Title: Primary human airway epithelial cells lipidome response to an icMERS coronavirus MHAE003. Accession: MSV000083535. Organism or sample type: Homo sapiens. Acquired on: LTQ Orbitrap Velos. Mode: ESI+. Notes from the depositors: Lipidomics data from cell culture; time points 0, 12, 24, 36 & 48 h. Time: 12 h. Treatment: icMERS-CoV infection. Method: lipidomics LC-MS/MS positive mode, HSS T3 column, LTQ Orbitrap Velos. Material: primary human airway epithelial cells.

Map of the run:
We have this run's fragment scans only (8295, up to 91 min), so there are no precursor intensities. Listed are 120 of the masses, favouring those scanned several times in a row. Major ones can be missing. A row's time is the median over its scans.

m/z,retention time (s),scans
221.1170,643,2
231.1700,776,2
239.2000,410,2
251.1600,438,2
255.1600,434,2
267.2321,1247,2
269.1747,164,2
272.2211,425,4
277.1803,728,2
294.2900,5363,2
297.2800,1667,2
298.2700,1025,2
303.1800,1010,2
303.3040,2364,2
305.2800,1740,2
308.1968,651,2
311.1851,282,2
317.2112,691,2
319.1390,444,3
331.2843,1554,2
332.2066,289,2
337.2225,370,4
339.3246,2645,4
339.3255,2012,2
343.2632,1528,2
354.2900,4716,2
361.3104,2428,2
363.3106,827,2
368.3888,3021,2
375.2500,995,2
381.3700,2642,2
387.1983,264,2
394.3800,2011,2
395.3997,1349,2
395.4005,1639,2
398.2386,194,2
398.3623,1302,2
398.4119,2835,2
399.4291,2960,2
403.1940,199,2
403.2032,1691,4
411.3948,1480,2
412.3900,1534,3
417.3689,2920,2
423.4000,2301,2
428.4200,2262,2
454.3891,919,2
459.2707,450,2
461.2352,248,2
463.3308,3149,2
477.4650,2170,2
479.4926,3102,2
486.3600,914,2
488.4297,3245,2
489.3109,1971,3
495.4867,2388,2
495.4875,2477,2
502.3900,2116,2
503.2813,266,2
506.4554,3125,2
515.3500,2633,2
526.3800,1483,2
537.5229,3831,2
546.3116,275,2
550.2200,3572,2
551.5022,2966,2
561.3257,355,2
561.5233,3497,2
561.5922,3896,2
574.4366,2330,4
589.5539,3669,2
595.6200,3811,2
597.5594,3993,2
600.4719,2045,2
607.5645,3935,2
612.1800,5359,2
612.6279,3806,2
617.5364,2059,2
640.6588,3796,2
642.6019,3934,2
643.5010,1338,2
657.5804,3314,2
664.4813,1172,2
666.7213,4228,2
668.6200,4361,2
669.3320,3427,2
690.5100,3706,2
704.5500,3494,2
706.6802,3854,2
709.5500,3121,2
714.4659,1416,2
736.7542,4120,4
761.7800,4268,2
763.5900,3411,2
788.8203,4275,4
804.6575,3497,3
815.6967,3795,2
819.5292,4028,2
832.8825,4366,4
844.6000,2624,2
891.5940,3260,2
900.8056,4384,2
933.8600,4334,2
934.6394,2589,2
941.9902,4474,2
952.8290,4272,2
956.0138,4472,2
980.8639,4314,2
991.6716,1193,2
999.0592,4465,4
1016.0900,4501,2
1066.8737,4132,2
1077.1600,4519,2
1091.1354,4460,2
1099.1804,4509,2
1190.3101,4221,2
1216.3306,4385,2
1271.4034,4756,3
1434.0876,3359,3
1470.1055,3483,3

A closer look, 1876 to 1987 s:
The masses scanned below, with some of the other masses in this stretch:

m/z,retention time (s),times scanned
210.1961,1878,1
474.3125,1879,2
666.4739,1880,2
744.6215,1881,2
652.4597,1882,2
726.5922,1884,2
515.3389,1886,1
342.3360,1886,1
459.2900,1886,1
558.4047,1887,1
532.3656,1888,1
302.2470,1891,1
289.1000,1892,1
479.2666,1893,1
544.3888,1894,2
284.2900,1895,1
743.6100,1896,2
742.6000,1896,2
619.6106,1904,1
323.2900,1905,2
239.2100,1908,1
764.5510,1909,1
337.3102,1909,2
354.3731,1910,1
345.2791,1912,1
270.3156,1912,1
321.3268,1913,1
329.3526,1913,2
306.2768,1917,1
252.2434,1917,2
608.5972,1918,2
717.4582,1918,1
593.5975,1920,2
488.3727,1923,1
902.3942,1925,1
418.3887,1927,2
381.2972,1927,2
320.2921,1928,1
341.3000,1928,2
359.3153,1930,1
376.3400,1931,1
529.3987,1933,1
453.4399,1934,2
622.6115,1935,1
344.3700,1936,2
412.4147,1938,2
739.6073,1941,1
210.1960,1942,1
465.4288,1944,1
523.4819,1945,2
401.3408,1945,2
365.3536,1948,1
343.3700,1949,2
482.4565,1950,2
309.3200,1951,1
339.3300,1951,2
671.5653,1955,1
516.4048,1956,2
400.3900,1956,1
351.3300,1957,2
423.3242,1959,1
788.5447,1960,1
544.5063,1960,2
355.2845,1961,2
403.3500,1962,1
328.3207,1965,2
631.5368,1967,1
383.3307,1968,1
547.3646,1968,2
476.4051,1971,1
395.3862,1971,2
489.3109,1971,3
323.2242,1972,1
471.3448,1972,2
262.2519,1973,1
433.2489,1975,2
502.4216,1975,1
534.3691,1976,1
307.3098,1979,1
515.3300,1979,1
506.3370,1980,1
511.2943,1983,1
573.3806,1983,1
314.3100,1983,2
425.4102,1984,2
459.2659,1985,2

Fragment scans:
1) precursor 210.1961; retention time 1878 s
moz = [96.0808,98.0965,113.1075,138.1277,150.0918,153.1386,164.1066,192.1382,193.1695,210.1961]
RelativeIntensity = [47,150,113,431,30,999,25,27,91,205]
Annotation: Ion formula C12H24N3+; adduct and structure open.
Assigned peaks:
- 210.1961 = precursor
- 193.1695 = C12H21N2+ loss of NH3
- 153.1386 = C9H17N2+ loss of C3H7N
- 138.1277 = C9H16N+ loss of C3H8N2
- 113.1075 = C6H13N2+ loss of C6H11N
- 98.0965 = C6H12N+ loss of C6H12N2
- 96.0808 = C6H10N+ loss of C6H14N2

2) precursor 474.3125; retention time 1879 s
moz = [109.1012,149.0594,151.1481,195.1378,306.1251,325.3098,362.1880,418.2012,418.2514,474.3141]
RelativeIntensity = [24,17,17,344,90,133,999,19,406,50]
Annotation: Mass differences fit C4H8 to 418.2514. Ranked ion formulas (unconfirmed): C28H45NO3P+, score 0.12. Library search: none.

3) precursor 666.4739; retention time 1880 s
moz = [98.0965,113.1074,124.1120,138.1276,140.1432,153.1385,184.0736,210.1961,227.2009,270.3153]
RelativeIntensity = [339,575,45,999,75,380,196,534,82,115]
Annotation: Fragments with one fitting formula: 153.1385 C9H17N2+, 140.1432 C9H18N+, 138.1276 C9H16N+, 113.1074 C6H13N2+, 98.0965 C6H12N+. Formula: undetermined. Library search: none.

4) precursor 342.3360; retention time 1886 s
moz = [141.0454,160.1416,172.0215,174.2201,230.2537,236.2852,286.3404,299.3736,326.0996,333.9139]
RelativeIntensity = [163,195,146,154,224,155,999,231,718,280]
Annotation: Tentative composition C21H44NO2+. Some main peaks are unassigned, so the spectrum may be mixed.

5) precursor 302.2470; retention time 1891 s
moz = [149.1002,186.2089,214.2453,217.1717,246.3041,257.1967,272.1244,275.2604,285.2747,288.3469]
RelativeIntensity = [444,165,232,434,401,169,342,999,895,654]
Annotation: Tentative composition C20H32NO+. This scan alone may not settle the call.

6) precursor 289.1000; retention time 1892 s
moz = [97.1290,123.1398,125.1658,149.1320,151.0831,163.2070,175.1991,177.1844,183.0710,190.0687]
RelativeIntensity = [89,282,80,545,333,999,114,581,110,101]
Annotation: Formula: undetermined. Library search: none.

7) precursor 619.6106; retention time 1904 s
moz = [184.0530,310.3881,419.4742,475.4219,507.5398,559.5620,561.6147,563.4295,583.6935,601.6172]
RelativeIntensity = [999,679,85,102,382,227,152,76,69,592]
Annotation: Likely inorganic or metal-containing ion.

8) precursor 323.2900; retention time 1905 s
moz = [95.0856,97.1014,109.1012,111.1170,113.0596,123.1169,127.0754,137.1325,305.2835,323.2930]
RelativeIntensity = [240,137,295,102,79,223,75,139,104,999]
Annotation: Fragments with one fitting formula: 123.1169 C9H15+, 111.1170 C8H15+, 109.1012 C8H13+, 97.1014 C7H13+, 95.0856 C7H11+. Formula: undetermined. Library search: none.

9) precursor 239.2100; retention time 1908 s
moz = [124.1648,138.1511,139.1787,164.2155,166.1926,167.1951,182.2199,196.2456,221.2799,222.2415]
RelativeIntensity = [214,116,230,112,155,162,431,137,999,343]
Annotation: Tentative composition C14H27N2O+. This scan alone may not settle the call. Some main peaks are unassigned, so the spectrum may be mixed.

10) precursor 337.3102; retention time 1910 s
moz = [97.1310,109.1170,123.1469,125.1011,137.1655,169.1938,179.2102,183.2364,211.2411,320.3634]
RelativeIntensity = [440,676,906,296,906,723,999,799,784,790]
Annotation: Ion formula C22H41O2+; adduct and structure open. This scan alone may not settle the call. Some main peaks are unassigned, so the spectrum may be mixed.

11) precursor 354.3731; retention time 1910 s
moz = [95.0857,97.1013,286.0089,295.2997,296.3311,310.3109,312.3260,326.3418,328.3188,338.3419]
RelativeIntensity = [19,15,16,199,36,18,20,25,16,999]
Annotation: Tentative composition C23H48NO+.
Assigned peaks:
- 338.3419 = C22H44NO+ loss of CH4
- 295.2997 = C20H39O+ loss of C3H9N

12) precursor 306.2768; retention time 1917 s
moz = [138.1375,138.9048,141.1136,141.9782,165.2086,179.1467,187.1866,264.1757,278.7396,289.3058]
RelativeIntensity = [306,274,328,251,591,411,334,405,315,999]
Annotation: Tentative composition C18H37NNaO+. This ion alone may not settle the call. Some main peaks are unassigned, so the spectrum may be mixed.

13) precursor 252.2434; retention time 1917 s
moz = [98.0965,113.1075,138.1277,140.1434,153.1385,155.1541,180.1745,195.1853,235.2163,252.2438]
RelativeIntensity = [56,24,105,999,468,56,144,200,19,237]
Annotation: Ion C15H30N3+, likely [M+H]+ of C15H29N3; structure open.
Assigned peaks:
- 252.2438 = precursor
- 195.1853 = C12H23N2+ loss of C3H7N
- 180.1745 = C12H22N+ loss of C3H8N2
- 155.1541 = C9H19N2+ loss of C6H11N
- 153.1385 = C9H17N2+ loss of C6H13N
- 140.1434 = C9H18N+ loss of C6H12N2
- 138.1277 = C9H16N+ loss of C6H14N2
- 98.0965 = C6H12N+ loss of C9H18N2

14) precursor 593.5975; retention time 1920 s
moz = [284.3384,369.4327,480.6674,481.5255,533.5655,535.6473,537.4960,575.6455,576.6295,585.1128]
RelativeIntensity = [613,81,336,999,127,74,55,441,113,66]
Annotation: Likely inorganic or metal-containing ion.

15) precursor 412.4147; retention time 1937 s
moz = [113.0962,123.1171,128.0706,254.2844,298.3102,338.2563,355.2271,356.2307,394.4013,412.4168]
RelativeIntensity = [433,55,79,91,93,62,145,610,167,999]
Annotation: Tentative composition C26H54NO2+.

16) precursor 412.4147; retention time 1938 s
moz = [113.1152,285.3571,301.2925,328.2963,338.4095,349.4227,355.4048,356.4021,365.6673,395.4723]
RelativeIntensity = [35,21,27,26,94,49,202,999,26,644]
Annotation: Tentative composition C26H54NO2+. This scan alone may not settle the call.

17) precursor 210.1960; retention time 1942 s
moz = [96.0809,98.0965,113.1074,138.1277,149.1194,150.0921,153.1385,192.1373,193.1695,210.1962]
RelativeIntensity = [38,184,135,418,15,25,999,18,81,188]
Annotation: Ion C12H24N3+, likely [M+H]+ of C12H23N3; structure open.
Assigned peaks:
- 210.1962 = precursor
- 193.1695 = C12H21N2+ loss of NH3
- 153.1385 = C9H17N2+ loss of C3H7N
- 138.1277 = C9H16N+ loss of C3H8N2
- 113.1074 = C6H13N2+ loss of C6H11N
- 98.0965 = C6H12N+ loss of C6H12N2

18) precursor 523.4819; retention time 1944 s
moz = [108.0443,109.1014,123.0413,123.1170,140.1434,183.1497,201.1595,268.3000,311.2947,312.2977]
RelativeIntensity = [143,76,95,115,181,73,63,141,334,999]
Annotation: Fragments with one fitting formula: 140.1434 C9H18N+, 123.1170 C9H15+, 109.1014 C8H13+. Formula: undetermined. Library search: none.

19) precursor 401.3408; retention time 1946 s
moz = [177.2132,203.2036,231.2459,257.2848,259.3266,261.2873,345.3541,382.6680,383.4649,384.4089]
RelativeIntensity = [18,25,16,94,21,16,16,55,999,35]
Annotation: Ion formula C27H45O2+; adduct and structure open. This scan alone may not settle the call. Some main peaks are unassigned, so the spectrum may be mixed.

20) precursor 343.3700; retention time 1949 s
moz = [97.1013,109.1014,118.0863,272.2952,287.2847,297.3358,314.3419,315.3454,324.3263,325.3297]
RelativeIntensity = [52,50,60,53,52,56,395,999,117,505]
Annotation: Fragments with one fitting formula: 118.0863 C5H12NO2+, 109.1014 C8H13+, 97.1013 C7H13+. Formula: undetermined. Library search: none.

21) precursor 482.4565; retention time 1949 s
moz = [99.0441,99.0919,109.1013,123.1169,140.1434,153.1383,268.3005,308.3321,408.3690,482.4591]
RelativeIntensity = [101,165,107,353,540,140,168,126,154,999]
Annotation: Ranked ion formulas (unconfirmed): C30H60NO3+, score 0.86. The first would be C30H59NO3 as [M+H]+. If C30H60NO3+: fragment formulas: 308.3321 C21H42N+, 268.3005 C18H38N+, 140.1434 C9H18N+, 123.1169 C9H15+, 109.1013 C8H13+, 99.0441 C5H7O2+. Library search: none.

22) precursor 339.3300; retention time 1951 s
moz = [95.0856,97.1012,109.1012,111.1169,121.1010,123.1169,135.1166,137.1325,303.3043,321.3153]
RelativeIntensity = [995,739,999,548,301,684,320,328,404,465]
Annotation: Fragments with one fitting formula: 137.1325 C10H17+, 135.1166 C10H15+, 123.1169 C9H15+, 121.1010 C9H13+, 111.1169 C8H15+, 109.1012 C8H13+, 97.1012 C7H13+, 95.0856 C7H11+. Formula: undetermined. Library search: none.

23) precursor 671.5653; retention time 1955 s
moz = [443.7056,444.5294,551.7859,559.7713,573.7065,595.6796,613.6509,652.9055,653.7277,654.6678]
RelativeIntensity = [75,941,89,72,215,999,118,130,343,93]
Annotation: Likely inorganic or metal-containing ion.

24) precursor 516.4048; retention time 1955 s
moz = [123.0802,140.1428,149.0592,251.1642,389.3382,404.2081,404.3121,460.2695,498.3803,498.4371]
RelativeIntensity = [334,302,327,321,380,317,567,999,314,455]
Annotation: Fragments with one fitting formula: 140.1428 C9H18N+. Formula: undetermined. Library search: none.

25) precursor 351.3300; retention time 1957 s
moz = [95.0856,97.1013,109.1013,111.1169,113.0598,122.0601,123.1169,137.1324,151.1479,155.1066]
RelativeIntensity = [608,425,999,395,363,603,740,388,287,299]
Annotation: Fragments with one fitting formula: 151.1479 C11H19+, 137.1324 C10H17+, 123.1169 C9H15+, 111.1169 C8H15+, 109.1013 C8H13+, 97.1013 C7H13+, 95.0856 C7H11+. Formula: undetermined. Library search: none.

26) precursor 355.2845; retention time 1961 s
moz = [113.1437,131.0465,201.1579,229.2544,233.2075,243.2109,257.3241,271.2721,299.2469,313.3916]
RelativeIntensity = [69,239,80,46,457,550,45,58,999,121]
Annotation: Tentative composition C21H39O4+. This scan alone may not settle the call. Some main peaks are unassigned, so the spectrum may be mixed.

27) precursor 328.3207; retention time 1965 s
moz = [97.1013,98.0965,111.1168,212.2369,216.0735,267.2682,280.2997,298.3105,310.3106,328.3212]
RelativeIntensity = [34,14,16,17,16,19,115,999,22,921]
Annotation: Ion C20H42NO2+, likely [M+H]+ of C20H41NO2; structure open.
Assigned peaks:
- 328.3212 = precursor
- 298.3105 = C19H40NO+ loss of CH2O
- 280.2997 = C19H38N+ loss of CH4O2
Candidates for C20H41NO2 [M+H]+, with the chance of each:
- NAE 18:0, CCCCCCCCCCCCCCCCCC(=O)NCCO, p=0.24
- N,N-Dimethylsphingosine, CCCCCCCCCCCCCC=CC(O)C(CO)N(C)C, p=0.03
- none of these, p=0.73

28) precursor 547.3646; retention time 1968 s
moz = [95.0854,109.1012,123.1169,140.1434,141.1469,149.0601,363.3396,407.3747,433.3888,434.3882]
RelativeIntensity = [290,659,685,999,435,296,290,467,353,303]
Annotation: Fragments with one fitting formula: 140.1434 C9H18N+, 123.1169 C9H15+, 109.1012 C8H13+, 95.0854 C7H11+. Formula: undetermined. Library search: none.

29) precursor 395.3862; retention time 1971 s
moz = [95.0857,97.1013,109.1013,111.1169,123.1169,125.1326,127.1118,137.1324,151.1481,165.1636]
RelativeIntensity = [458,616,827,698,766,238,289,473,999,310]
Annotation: Tentative composition C26H51O2+. This scan alone may not settle the call.
Assigned peaks:
- 165.1636 = C12H21+
- 151.1481 = C11H19+
- 137.1324 = C10H17+
- 127.1118 = C8H15O+
- 125.1326 = C9H17+
- 123.1169 = C9H15+
- 111.1169 = C8H15+
- 109.1013 = C8H13+
- 97.1013 = C7H13+
- 95.0857 = C7H11+

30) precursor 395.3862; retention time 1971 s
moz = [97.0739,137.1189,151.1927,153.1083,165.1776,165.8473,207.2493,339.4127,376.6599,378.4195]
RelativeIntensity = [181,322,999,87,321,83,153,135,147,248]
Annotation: Tentative composition C26H51O2+. This scan alone may not settle the call. Some main peaks are unassigned, so the spectrum may be mixed.

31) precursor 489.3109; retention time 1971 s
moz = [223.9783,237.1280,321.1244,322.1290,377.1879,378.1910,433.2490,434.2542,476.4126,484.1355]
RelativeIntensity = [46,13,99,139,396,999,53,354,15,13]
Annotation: Ion formula C29H46O4P+; adduct and structure open. This scan alone may not settle the call. Some main peaks are unassigned, so the spectrum may be mixed.

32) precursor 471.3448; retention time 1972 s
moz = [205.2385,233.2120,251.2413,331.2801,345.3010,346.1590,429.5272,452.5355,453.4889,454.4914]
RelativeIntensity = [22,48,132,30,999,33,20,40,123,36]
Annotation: Ion C30H47O4+, likely [M+H]+ of C30H46O4; structure open. This scan alone may not settle the call.
Assigned peaks:
- 345.3010 = C20H41O4+ loss of C10H6
- 233.2120 = C13H29O3+

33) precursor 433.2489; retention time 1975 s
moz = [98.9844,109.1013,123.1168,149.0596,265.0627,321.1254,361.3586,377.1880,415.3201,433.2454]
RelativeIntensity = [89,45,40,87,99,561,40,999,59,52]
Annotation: Ion C25H38O4P+, likely [M+H]+ of C25H37O4P; structure open.
Assigned peaks:
- 433.2454 = precursor
- 377.1880 = C21H30O4P+ loss of C4H8
- 321.1254 = C17H22O4P+ loss of C8H16
- 265.0627 = C13H14O4P+ loss of C12H24
- 123.1168 = C9H15+
- 109.1013 = C8H13+
- 98.9844 = H4O4P+

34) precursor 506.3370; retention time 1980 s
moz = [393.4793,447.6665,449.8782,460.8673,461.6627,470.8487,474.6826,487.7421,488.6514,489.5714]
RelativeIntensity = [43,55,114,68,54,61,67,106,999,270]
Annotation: Tentative composition C29H49NO4P+. This ion alone may not settle the call.

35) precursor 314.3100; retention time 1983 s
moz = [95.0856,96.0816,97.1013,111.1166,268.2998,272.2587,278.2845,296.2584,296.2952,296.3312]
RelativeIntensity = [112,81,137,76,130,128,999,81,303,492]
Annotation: Fragments with one fitting formula: 111.1166 C8H15+, 97.1013 C7H13+, 96.0816 C6H10N+, 95.0856 C7H11+. Formula: undetermined. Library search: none.

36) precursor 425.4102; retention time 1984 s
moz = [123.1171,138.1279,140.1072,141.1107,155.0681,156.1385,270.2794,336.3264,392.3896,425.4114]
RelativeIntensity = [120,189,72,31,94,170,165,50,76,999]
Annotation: Fragments with one fitting formula: 138.1279 C9H16N+, 123.1171 C9H15+. Ranked ion formulas (unconfirmed): C26H53N2O2+, score 0.25. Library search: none.

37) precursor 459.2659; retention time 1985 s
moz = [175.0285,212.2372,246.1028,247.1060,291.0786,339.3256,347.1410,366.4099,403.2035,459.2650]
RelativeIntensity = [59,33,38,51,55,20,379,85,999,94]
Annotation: Tentative composition C27H40O4P+.
Assigned peaks:
- 459.2650 = precursor
- 403.2035 = C23H32O4P+ loss of C4H8
- 347.1410 = C19H24O4P+ loss of C8H16
- 291.0786 = C15H16O4P+ loss of C12H24

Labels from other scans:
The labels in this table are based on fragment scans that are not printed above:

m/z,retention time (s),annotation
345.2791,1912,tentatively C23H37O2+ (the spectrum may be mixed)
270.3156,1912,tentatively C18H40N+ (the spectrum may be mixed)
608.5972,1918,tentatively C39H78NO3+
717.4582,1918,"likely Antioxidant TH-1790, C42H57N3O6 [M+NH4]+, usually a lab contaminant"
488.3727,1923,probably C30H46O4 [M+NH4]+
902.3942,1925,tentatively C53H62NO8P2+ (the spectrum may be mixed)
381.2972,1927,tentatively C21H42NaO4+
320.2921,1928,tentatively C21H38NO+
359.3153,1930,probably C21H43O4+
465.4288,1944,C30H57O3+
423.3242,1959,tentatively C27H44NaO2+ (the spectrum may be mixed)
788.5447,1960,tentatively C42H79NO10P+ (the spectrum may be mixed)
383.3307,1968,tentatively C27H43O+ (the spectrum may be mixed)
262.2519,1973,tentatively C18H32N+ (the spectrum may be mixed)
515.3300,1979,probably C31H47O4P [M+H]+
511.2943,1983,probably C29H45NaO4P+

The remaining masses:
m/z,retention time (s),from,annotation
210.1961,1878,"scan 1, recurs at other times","C12H24N3+ (perhaps background, or a peak's tail)"
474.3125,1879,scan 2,unassigned
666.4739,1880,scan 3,unassigned
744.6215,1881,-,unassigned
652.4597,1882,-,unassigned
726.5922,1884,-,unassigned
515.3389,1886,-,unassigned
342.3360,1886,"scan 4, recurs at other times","tentatively C21H44NO2+ (the spectrum may be mixed) (perhaps background, or a peak's tail)"
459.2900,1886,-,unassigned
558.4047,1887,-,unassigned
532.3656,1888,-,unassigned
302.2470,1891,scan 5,tentatively C20H32NO+
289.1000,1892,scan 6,unassigned
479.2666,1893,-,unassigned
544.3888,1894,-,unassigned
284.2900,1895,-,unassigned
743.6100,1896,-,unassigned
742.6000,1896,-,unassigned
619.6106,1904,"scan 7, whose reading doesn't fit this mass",unassigned
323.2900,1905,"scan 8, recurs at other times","unassigned (perhaps background, or a peak's tail)"
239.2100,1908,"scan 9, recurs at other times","tentatively C14H27N2O+ (the spectrum may be mixed) (perhaps background, or a peak's tail)"
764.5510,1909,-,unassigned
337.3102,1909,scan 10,probably C22H41O2+ (the spectrum may be mixed)
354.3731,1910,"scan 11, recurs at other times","tentatively C23H48NO+ (perhaps background, or a peak's tail)"
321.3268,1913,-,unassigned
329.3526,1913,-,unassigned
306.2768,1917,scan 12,tentatively C18H37NNaO+ (the spectrum may be mixed)
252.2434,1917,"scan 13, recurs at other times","probably C15H29N3 [M+H]+ (perhaps background, or a peak's tail)"
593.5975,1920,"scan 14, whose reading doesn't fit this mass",unassigned
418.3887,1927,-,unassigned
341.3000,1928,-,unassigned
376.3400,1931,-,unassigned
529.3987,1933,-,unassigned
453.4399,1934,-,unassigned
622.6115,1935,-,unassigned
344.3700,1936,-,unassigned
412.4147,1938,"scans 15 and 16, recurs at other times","tentatively C26H54NO2+ (perhaps background, or a peak's tail)"
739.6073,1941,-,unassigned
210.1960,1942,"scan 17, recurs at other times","probably C12H23N3 [M+H]+ (perhaps background, or a peak's tail)"
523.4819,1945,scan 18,unassigned
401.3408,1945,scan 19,probably C27H45O2+ (the spectrum may be mixed)
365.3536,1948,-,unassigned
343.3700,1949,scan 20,unassigned
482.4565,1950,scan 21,unassigned
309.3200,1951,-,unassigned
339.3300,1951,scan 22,unassigned
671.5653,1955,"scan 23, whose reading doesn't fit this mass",unassigned
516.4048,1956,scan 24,unassigned
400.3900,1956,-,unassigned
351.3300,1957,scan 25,unassigned
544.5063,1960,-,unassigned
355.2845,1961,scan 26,tentatively C21H39O4+ (the spectrum may be mixed)
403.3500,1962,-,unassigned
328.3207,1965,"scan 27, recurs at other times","probably C20H41NO2 [M+H]+ (perhaps background, or a peak's tail)"
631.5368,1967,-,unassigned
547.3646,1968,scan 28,unassigned
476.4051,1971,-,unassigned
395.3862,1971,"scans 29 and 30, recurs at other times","tentatively C26H51O2+ (perhaps background, or a peak's tail)"
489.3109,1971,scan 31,probably C29H46O4P+ (the spectrum may be mixed)
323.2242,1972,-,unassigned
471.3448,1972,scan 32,probably C30H46O4 [M+H]+
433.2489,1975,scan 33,probably C25H37O4P [M+H]+
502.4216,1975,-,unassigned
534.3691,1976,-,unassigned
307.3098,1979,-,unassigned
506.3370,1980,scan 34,tentatively C29H49NO4P+
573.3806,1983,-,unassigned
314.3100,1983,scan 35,unassigned
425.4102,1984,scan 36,unassigned
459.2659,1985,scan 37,tentatively C27H40O4P+